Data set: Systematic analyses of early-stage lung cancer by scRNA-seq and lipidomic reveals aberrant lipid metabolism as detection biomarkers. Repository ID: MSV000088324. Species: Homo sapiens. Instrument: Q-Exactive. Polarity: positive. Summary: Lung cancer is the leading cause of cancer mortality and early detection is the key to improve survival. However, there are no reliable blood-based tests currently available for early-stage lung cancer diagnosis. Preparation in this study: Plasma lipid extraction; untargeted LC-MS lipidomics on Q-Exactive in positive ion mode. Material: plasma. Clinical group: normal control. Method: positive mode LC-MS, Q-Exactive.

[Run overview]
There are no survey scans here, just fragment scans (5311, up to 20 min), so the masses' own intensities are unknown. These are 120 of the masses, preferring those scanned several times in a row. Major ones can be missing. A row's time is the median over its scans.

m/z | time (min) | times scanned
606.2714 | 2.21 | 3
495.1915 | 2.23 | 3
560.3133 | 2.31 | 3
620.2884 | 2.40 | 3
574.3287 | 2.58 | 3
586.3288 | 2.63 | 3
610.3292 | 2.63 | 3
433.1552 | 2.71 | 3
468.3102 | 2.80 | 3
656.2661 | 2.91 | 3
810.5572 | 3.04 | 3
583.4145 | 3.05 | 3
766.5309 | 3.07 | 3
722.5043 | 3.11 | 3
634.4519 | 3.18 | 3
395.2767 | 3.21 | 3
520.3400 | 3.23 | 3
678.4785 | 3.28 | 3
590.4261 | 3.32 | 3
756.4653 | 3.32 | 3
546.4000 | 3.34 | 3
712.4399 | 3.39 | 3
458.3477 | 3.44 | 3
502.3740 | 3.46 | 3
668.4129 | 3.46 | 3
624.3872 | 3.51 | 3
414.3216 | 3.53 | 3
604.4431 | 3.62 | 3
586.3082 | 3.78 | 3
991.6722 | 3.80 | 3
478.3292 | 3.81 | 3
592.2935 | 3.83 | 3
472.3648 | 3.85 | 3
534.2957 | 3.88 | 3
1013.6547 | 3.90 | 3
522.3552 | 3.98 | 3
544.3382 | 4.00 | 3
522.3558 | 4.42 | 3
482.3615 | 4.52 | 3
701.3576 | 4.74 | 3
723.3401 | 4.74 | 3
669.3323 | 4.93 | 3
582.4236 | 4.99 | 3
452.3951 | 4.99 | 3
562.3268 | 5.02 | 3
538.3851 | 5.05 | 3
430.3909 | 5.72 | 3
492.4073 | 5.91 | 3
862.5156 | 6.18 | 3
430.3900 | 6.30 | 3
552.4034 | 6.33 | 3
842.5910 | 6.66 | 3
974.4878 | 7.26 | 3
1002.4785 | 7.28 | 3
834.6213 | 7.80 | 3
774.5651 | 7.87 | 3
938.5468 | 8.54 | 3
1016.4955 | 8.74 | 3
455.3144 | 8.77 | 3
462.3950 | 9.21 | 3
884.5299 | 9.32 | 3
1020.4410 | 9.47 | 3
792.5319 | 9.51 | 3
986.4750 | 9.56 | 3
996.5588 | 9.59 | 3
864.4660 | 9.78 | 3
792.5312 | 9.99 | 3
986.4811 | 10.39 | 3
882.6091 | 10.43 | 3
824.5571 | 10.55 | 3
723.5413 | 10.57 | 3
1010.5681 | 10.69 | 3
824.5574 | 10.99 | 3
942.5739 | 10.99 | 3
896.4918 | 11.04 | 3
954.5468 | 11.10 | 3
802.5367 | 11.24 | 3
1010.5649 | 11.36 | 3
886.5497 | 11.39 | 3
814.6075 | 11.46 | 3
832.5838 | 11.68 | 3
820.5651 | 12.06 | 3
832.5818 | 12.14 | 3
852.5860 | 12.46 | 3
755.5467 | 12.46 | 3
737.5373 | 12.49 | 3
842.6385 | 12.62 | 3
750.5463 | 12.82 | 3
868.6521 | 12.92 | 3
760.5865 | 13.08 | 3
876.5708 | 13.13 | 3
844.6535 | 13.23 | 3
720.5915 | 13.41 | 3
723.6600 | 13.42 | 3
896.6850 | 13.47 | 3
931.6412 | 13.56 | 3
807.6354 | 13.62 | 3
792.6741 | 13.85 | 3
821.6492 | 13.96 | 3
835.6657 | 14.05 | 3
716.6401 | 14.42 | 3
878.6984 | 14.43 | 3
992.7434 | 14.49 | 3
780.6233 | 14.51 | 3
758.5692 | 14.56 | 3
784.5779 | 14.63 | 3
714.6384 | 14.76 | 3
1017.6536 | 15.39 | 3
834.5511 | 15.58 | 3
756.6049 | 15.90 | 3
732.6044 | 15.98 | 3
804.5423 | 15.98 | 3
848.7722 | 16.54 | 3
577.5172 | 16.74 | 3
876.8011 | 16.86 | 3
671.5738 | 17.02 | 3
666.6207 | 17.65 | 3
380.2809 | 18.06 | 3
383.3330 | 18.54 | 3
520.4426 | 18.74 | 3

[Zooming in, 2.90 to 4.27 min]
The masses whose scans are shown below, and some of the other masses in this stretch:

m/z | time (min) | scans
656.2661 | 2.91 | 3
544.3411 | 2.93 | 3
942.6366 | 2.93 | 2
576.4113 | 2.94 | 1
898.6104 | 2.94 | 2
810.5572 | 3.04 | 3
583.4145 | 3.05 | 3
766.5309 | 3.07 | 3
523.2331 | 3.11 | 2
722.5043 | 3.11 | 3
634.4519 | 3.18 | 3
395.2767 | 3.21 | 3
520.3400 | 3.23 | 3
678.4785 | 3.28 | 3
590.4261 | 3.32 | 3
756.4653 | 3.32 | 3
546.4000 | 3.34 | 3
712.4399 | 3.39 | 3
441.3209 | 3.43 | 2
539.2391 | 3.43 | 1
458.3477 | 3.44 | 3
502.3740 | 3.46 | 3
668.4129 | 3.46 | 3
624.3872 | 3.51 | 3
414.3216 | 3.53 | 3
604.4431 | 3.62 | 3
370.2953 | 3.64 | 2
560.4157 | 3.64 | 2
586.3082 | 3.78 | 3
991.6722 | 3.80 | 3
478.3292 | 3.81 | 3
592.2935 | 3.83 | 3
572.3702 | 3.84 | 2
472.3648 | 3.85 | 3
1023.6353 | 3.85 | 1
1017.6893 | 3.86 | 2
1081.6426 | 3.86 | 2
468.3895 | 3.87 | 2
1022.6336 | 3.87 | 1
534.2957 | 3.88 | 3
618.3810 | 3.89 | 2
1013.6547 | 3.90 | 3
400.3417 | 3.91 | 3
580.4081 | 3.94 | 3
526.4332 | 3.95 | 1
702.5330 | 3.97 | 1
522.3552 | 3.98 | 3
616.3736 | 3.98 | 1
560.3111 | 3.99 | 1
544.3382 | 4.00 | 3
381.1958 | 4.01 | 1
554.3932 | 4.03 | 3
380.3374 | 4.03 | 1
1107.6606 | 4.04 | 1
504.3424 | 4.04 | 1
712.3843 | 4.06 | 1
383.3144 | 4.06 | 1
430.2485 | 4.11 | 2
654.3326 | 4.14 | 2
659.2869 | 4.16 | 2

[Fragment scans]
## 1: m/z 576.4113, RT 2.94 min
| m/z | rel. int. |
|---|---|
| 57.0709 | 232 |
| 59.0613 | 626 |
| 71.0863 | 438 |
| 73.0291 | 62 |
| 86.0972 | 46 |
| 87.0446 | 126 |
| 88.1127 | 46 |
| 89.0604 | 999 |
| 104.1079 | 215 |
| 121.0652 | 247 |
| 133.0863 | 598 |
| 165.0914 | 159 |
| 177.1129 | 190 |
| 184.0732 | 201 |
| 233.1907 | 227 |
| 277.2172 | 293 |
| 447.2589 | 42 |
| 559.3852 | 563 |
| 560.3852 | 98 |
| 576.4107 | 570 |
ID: The ion is C30H58NO9+.

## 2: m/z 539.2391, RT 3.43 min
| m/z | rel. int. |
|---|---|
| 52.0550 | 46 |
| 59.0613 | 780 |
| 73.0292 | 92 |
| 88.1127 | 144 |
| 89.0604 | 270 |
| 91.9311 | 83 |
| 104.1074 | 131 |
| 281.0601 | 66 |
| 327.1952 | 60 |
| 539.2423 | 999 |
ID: Ion formula probably C32H36NaO6+. This ion alone may not settle the call.

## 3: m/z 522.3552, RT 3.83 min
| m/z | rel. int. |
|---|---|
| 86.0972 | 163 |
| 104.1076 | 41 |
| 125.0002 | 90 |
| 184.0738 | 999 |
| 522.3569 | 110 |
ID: lysophosphatidylcholine; LPC 18:1; C26H52NO7P; [M+H]+. The chain is known only by its carbons and double bonds.

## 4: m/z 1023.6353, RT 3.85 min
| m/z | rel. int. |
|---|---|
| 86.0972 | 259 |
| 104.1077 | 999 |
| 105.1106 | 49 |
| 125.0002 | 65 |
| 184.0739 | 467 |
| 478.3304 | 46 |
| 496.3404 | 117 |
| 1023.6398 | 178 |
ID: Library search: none. No confident formula. By mass alone: 104.1077 C5H14NO+, 86.0972 C5H12N+.

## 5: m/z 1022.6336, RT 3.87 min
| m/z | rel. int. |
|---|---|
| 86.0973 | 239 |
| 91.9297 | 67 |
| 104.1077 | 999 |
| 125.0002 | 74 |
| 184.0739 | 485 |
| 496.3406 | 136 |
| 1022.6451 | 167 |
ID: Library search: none. No confident formula. By mass alone: 104.1077 C5H14NO+, 86.0973 C5H12N+.

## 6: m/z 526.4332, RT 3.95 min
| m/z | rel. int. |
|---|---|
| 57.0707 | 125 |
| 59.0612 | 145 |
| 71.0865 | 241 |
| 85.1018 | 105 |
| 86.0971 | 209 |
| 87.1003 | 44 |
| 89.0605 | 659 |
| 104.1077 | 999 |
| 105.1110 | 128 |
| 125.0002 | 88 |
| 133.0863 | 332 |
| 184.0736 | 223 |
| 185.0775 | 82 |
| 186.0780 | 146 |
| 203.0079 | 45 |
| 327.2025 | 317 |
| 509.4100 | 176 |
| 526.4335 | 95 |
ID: The ion is C27H60NO8+. Likely class: Organooxygen compounds. A better scan would help confirm this.

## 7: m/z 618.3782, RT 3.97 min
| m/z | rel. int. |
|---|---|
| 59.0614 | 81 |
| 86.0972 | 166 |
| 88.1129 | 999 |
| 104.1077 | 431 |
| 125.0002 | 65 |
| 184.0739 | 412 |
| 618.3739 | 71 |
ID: Ion formula probably C31H57NO9P+. The call may need more than this one scan.

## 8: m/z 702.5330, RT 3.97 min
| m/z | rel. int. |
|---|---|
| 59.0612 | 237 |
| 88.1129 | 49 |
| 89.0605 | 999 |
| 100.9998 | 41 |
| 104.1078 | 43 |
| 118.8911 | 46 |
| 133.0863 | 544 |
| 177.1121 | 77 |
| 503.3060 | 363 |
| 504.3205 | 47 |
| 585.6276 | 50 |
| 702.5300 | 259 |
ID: C35H76NO12+; most likely C35H72O12 as [M+NH4]+. No structure assigned. Likely class: Organooxygen compounds. A better scan would help confirm this.
Chance of each structure for C35H72O12 [M+NH4]+:
- CCCCCCCCCCCCCOCCOCCOCCOCCOCCOCCOCCOCCOCCOCCOCCO 0.37
- CC(C)CCCCCCCCCCOCCOCCOCCOCCOCCOCCOCCOCCOCCOCCOCCO 0.03
- something else 0.60

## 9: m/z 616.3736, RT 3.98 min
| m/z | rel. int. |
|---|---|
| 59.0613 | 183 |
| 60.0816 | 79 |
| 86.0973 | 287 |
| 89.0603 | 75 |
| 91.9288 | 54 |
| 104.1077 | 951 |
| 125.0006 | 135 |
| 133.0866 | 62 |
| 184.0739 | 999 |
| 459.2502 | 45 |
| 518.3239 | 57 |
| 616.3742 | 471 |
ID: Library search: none. No confident formula. By mass alone: 104.1077 C5H14NO+, 89.0603 C4H9O2+, 86.0973 C5H12N+, 60.0816 C3H10N+, 59.0613 C2H7N2+.

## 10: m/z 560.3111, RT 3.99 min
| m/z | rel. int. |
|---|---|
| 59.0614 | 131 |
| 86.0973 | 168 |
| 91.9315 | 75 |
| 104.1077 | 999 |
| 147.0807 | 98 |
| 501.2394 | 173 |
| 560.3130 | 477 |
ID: Elutes with scan 3, and the two masses fit one molecule, C26H52NO7P, as [M+H]+ there and [M+K]+ here. Likely the lipid LPC 18:1 (C26H52NO7P, [M+K]+).

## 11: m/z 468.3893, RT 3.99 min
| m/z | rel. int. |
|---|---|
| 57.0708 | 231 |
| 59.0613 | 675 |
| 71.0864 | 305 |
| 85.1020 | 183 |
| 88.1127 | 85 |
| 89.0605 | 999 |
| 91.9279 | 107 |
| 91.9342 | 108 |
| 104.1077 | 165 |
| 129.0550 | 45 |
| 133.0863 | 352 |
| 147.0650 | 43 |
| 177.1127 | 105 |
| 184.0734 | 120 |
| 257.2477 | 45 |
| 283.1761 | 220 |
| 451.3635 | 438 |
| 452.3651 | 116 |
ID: Tentatively Hexaethylene glycol monododecyl ether, CCCCCCCCCCCCOCCOCCOCCOCCOCCOCCO or a related isomer (C24H50O7, [M+NH4]+). Likely class: Organooxygen compounds.

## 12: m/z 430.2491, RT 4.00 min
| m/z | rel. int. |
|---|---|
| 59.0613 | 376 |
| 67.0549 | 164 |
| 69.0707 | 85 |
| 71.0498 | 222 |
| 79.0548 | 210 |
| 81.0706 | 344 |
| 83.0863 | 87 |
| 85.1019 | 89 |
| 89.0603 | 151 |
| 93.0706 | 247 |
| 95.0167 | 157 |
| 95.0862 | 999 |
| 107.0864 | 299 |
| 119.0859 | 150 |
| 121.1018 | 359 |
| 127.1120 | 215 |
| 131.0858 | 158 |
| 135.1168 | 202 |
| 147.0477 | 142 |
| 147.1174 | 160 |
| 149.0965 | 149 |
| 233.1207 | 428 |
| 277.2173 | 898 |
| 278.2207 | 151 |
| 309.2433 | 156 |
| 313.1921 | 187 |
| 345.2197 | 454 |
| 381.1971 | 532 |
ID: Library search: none. Candidate ion formulas, none certain: C27H32N3O2+, score 0.35. By mass alone: 121.1018 C9H13+, 107.0864 C8H11+, 95.0862 C7H11+, 81.0706 C6H9+, 59.0613 C2H7N2+.

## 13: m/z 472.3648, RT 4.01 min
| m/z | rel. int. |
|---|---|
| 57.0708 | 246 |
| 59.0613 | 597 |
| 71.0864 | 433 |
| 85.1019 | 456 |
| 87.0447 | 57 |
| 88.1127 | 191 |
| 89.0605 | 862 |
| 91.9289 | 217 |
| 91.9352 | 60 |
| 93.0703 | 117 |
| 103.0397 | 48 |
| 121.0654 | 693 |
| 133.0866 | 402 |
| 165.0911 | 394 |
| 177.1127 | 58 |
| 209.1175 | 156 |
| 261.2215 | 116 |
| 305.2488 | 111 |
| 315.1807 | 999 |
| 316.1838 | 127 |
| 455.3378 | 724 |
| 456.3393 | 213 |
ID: C26H50NO6+; most likely C26H46O6 as [M+NH4]+. No structure assigned.

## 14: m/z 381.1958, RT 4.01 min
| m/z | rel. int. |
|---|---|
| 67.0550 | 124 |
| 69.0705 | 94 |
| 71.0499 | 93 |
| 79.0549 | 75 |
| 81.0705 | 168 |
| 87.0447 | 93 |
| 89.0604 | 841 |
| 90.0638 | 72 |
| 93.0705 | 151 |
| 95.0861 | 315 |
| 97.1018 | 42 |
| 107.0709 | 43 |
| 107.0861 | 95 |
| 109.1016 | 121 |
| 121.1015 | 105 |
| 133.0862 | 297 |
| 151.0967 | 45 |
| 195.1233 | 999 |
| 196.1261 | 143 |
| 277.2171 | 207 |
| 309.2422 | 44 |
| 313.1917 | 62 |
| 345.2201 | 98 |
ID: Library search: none. No confident formula. By mass alone: 95.0861 C7H11+, 93.0705 C7H9+, 89.0604 C4H9O2+, 81.0705 C6H9+, 67.0550 C5H7+.

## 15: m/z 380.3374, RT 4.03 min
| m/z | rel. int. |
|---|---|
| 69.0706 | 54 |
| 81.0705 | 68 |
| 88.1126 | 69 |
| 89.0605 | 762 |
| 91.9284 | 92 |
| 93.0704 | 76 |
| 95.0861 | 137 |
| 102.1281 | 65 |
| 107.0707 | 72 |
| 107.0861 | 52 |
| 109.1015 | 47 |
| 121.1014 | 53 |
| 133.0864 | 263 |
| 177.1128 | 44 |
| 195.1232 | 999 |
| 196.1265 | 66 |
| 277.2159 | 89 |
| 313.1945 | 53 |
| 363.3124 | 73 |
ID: Tentatively 3,6,9,12-Tetraoxatetracosan-1-ol, CCCCCCCCCCCCOCCOCCOCCOCCO or a related isomer (C20H42O5, [M+NH4]+). Likely class: Organooxygen compounds.

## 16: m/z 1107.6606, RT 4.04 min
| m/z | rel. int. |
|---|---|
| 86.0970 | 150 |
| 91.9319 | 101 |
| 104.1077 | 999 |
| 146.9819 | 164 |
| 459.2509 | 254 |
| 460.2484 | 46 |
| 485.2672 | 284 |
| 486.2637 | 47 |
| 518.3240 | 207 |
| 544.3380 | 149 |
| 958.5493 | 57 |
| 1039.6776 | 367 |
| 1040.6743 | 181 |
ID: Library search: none. No confident formula. By mass alone: 104.1077 C5H14NO+, 86.0970 C5H12N+.

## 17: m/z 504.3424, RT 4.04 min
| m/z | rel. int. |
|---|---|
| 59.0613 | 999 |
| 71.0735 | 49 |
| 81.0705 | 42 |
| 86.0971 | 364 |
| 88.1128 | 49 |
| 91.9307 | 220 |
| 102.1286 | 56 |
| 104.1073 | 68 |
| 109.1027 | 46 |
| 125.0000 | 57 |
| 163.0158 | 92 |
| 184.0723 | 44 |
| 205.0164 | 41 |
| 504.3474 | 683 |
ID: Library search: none. No confident formula. By mass alone: 104.1073 C5H14NO+, 102.1286 C6H16N+, 86.0971 C5H12N+, 59.0613 C2H7N2+.

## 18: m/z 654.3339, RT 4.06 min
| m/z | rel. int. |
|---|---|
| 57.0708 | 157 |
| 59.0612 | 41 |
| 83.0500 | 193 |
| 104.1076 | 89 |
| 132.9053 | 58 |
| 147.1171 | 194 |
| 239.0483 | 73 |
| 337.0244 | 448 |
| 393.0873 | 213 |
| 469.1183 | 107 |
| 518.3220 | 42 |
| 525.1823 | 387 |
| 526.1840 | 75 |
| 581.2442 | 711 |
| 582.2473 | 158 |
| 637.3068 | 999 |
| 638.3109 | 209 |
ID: Ion formula probably C33H54NO8P2+.
Chance of each structure for C33H50O8P2 [M+NH4]+:
- CC(C)(C)c1ccc(OP2(=O)OCC3(CO2)COP(=O)(Oc2ccc(C(C)(C)C)cc2C(C)(C)C)OC3)c(C(C)(C)C)c1 0.51
- something else 0.49

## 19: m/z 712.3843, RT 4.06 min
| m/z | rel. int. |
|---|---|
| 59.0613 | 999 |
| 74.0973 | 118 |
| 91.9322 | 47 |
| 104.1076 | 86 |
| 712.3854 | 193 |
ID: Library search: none. No confident formula. By mass alone: 104.1076 C5H14NO+, 74.0973 C4H12N+, 59.0613 C2H7N2+.

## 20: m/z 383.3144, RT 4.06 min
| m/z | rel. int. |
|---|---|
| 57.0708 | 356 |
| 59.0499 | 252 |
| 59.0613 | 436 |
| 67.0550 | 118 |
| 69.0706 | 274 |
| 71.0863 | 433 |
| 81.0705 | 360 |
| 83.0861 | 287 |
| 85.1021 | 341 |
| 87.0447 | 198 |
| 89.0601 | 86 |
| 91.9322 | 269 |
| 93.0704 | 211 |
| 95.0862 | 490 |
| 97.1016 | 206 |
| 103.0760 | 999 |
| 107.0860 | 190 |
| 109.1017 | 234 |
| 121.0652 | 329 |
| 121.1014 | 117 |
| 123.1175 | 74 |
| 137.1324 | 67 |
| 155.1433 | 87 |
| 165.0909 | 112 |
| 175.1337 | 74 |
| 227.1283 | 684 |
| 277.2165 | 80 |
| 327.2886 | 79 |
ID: Ion formula probably C23H43O4+. This ion alone may not settle the call.

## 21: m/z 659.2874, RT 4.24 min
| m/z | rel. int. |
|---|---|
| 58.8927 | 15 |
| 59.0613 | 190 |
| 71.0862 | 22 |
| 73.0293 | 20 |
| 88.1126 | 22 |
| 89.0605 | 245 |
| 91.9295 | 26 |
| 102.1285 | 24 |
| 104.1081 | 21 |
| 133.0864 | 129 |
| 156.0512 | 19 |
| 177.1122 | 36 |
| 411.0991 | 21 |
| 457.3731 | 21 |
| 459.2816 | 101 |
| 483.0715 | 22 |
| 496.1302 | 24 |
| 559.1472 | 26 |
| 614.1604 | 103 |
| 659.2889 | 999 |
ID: Tentatively CC(C)(C)c1ccc(OP2(=O)OCC3(CO2)COP(=O)(Oc2ccc(C(C)(C)C)cc2C(C)(C)C)OC3)c(C(C)(C)C)c1 (C33H50O8P2, [M+Na]+). This ion alone may not settle the call.

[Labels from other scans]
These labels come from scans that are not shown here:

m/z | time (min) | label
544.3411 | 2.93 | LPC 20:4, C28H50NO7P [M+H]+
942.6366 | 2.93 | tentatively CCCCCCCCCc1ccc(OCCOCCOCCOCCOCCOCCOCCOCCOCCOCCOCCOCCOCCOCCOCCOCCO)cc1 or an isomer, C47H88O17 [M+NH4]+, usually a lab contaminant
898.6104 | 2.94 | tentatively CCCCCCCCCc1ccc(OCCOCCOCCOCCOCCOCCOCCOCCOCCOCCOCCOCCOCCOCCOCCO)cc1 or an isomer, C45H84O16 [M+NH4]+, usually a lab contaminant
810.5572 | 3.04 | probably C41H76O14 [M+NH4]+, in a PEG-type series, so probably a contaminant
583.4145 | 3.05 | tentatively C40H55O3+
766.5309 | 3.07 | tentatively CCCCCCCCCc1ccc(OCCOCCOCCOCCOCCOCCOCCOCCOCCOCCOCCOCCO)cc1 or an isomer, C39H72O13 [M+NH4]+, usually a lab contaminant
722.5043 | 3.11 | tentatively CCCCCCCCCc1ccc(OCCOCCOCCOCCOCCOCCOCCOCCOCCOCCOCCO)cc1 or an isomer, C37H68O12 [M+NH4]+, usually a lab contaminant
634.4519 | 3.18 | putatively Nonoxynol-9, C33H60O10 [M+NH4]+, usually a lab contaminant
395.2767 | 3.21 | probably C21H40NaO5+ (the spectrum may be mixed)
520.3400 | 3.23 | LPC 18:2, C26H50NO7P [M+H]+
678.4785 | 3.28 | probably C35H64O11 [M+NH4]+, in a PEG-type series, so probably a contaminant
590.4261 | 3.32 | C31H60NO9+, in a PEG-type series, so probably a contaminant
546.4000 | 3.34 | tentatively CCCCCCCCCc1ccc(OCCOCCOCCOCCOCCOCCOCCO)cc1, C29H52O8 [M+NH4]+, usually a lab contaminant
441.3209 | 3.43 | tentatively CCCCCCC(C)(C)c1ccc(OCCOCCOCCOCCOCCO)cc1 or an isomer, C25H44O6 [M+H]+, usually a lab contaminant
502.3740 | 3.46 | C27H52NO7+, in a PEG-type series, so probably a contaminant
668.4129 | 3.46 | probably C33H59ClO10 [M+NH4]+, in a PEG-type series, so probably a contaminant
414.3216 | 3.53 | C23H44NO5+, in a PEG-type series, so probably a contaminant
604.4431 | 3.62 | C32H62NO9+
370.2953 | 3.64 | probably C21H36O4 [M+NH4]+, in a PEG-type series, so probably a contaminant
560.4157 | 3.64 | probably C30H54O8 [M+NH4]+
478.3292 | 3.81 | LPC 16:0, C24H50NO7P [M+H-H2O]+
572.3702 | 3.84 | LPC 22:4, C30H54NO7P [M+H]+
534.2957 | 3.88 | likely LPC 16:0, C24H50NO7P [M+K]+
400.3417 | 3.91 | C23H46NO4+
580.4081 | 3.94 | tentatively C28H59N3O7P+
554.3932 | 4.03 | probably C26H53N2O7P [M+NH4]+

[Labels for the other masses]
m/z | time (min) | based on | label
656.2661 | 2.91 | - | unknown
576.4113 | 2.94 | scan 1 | C30H58NO9+
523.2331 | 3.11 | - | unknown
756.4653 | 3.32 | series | likely a PEG-type polymer or detergent, in a series with steps of C2H4O
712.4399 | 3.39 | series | likely a PEG-type polymer or detergent, in a series with steps of C2H4O
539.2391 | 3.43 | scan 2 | tentatively C32H36NaO6+
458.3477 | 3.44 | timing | probably [M+NH4]+ of the molecule that gives 441.3209 (tentatively CCCCCCC(C)(C)c1ccc(OCCOCCOCCOCCOCCO)cc1 or an isomer), usually a lab contaminant
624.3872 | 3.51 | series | likely a PEG-type polymer or detergent, in a series with steps of C2H4O
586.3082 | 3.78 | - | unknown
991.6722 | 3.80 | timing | probably [2M+H]+ of the molecule that gives 534.2957 (likely LPC 16:0)
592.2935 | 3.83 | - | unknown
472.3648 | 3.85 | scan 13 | probably C26H46O6 [M+NH4]+
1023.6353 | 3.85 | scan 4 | unknown
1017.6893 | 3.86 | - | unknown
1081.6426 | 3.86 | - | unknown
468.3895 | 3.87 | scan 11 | tentatively Hexaethylene glycol monododecyl ether or an isomer, C24H50O7 [M+NH4]+, usually a lab contaminant
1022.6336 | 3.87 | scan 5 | unknown
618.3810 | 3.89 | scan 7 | tentatively C31H57NO9P+
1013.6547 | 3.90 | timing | probably [2M+Na]+ of the molecule that gives 534.2957 (likely LPC 16:0)
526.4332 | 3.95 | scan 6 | probably C27H60NO8+
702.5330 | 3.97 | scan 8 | probably C35H72O12 [M+NH4]+
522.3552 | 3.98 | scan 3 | LPC 18:1, C26H52NO7P [M+H]+
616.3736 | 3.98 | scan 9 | unknown
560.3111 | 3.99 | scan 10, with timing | probably [M+K]+ of the molecule that gives 522.3552 (LPC 18:1)
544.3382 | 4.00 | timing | probably [M+Na]+ of the molecule that gives 522.3552 (LPC 18:1)
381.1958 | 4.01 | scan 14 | unknown
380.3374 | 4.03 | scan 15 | tentatively 3,6,9,12-Tetraoxatetracosan-1-ol or an isomer, C20H42O5 [M+NH4]+, usually a lab contaminant
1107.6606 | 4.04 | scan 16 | unknown
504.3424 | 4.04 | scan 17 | unknown
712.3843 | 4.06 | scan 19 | unknown
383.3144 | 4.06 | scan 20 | tentatively C23H43O4+
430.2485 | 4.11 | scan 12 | unknown
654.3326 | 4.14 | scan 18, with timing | probably [M+NH4]+ of the molecule that gives 659.2869 (C33H50O8P2), usually a lab contaminant
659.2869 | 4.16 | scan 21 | tentatively CC(C)(C)c1ccc(OP2(=O)OCC3(CO2)COP(=O)(Oc2ccc(C(C)(C)C)cc2C(C)(C)C)OC3)c(C(C)(C)C)c1, C33H50O8P2 [M+Na]+, usually a lab contaminant

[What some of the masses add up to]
- At 3.43 min, 2 masses probably come from one molecule, tentatively CCCCCCC(C)(C)c1ccc(OCCOCCOCCOCCOCCO)cc1 or an isomer (C25H44O6), usually a lab contaminant: 441.3209 [M+H]+ and 458.3477 [M+NH4]+.
- At 3.88 min, 3 masses probably come from one molecule, likely LPC 16:0 (C24H50NO7P): 534.2957 [M+K]+, 991.6722 [2M+H]+ and 1013.6547 [2M+Na]+.
- At 3.98 min, 3 masses probably come from one molecule, LPC 18:1 (C26H52NO7P): 522.3552 [M+H]+, 544.3382 [M+Na]+ and 560.3111 [M+K]+.
- At 4.16 min, 2 masses probably come from one molecule, tentatively CC(C)(C)c1ccc(OP2(=O)OCC3(CO2)COP(=O)(Oc2ccc(C(C)(C)C)cc2C(C)(C)C)OC3)c(C(C)(C)C)c1 (C33H50O8P2), usually a lab contaminant: 659.2869 [M+Na]+ and 654.3326 [M+NH4]+.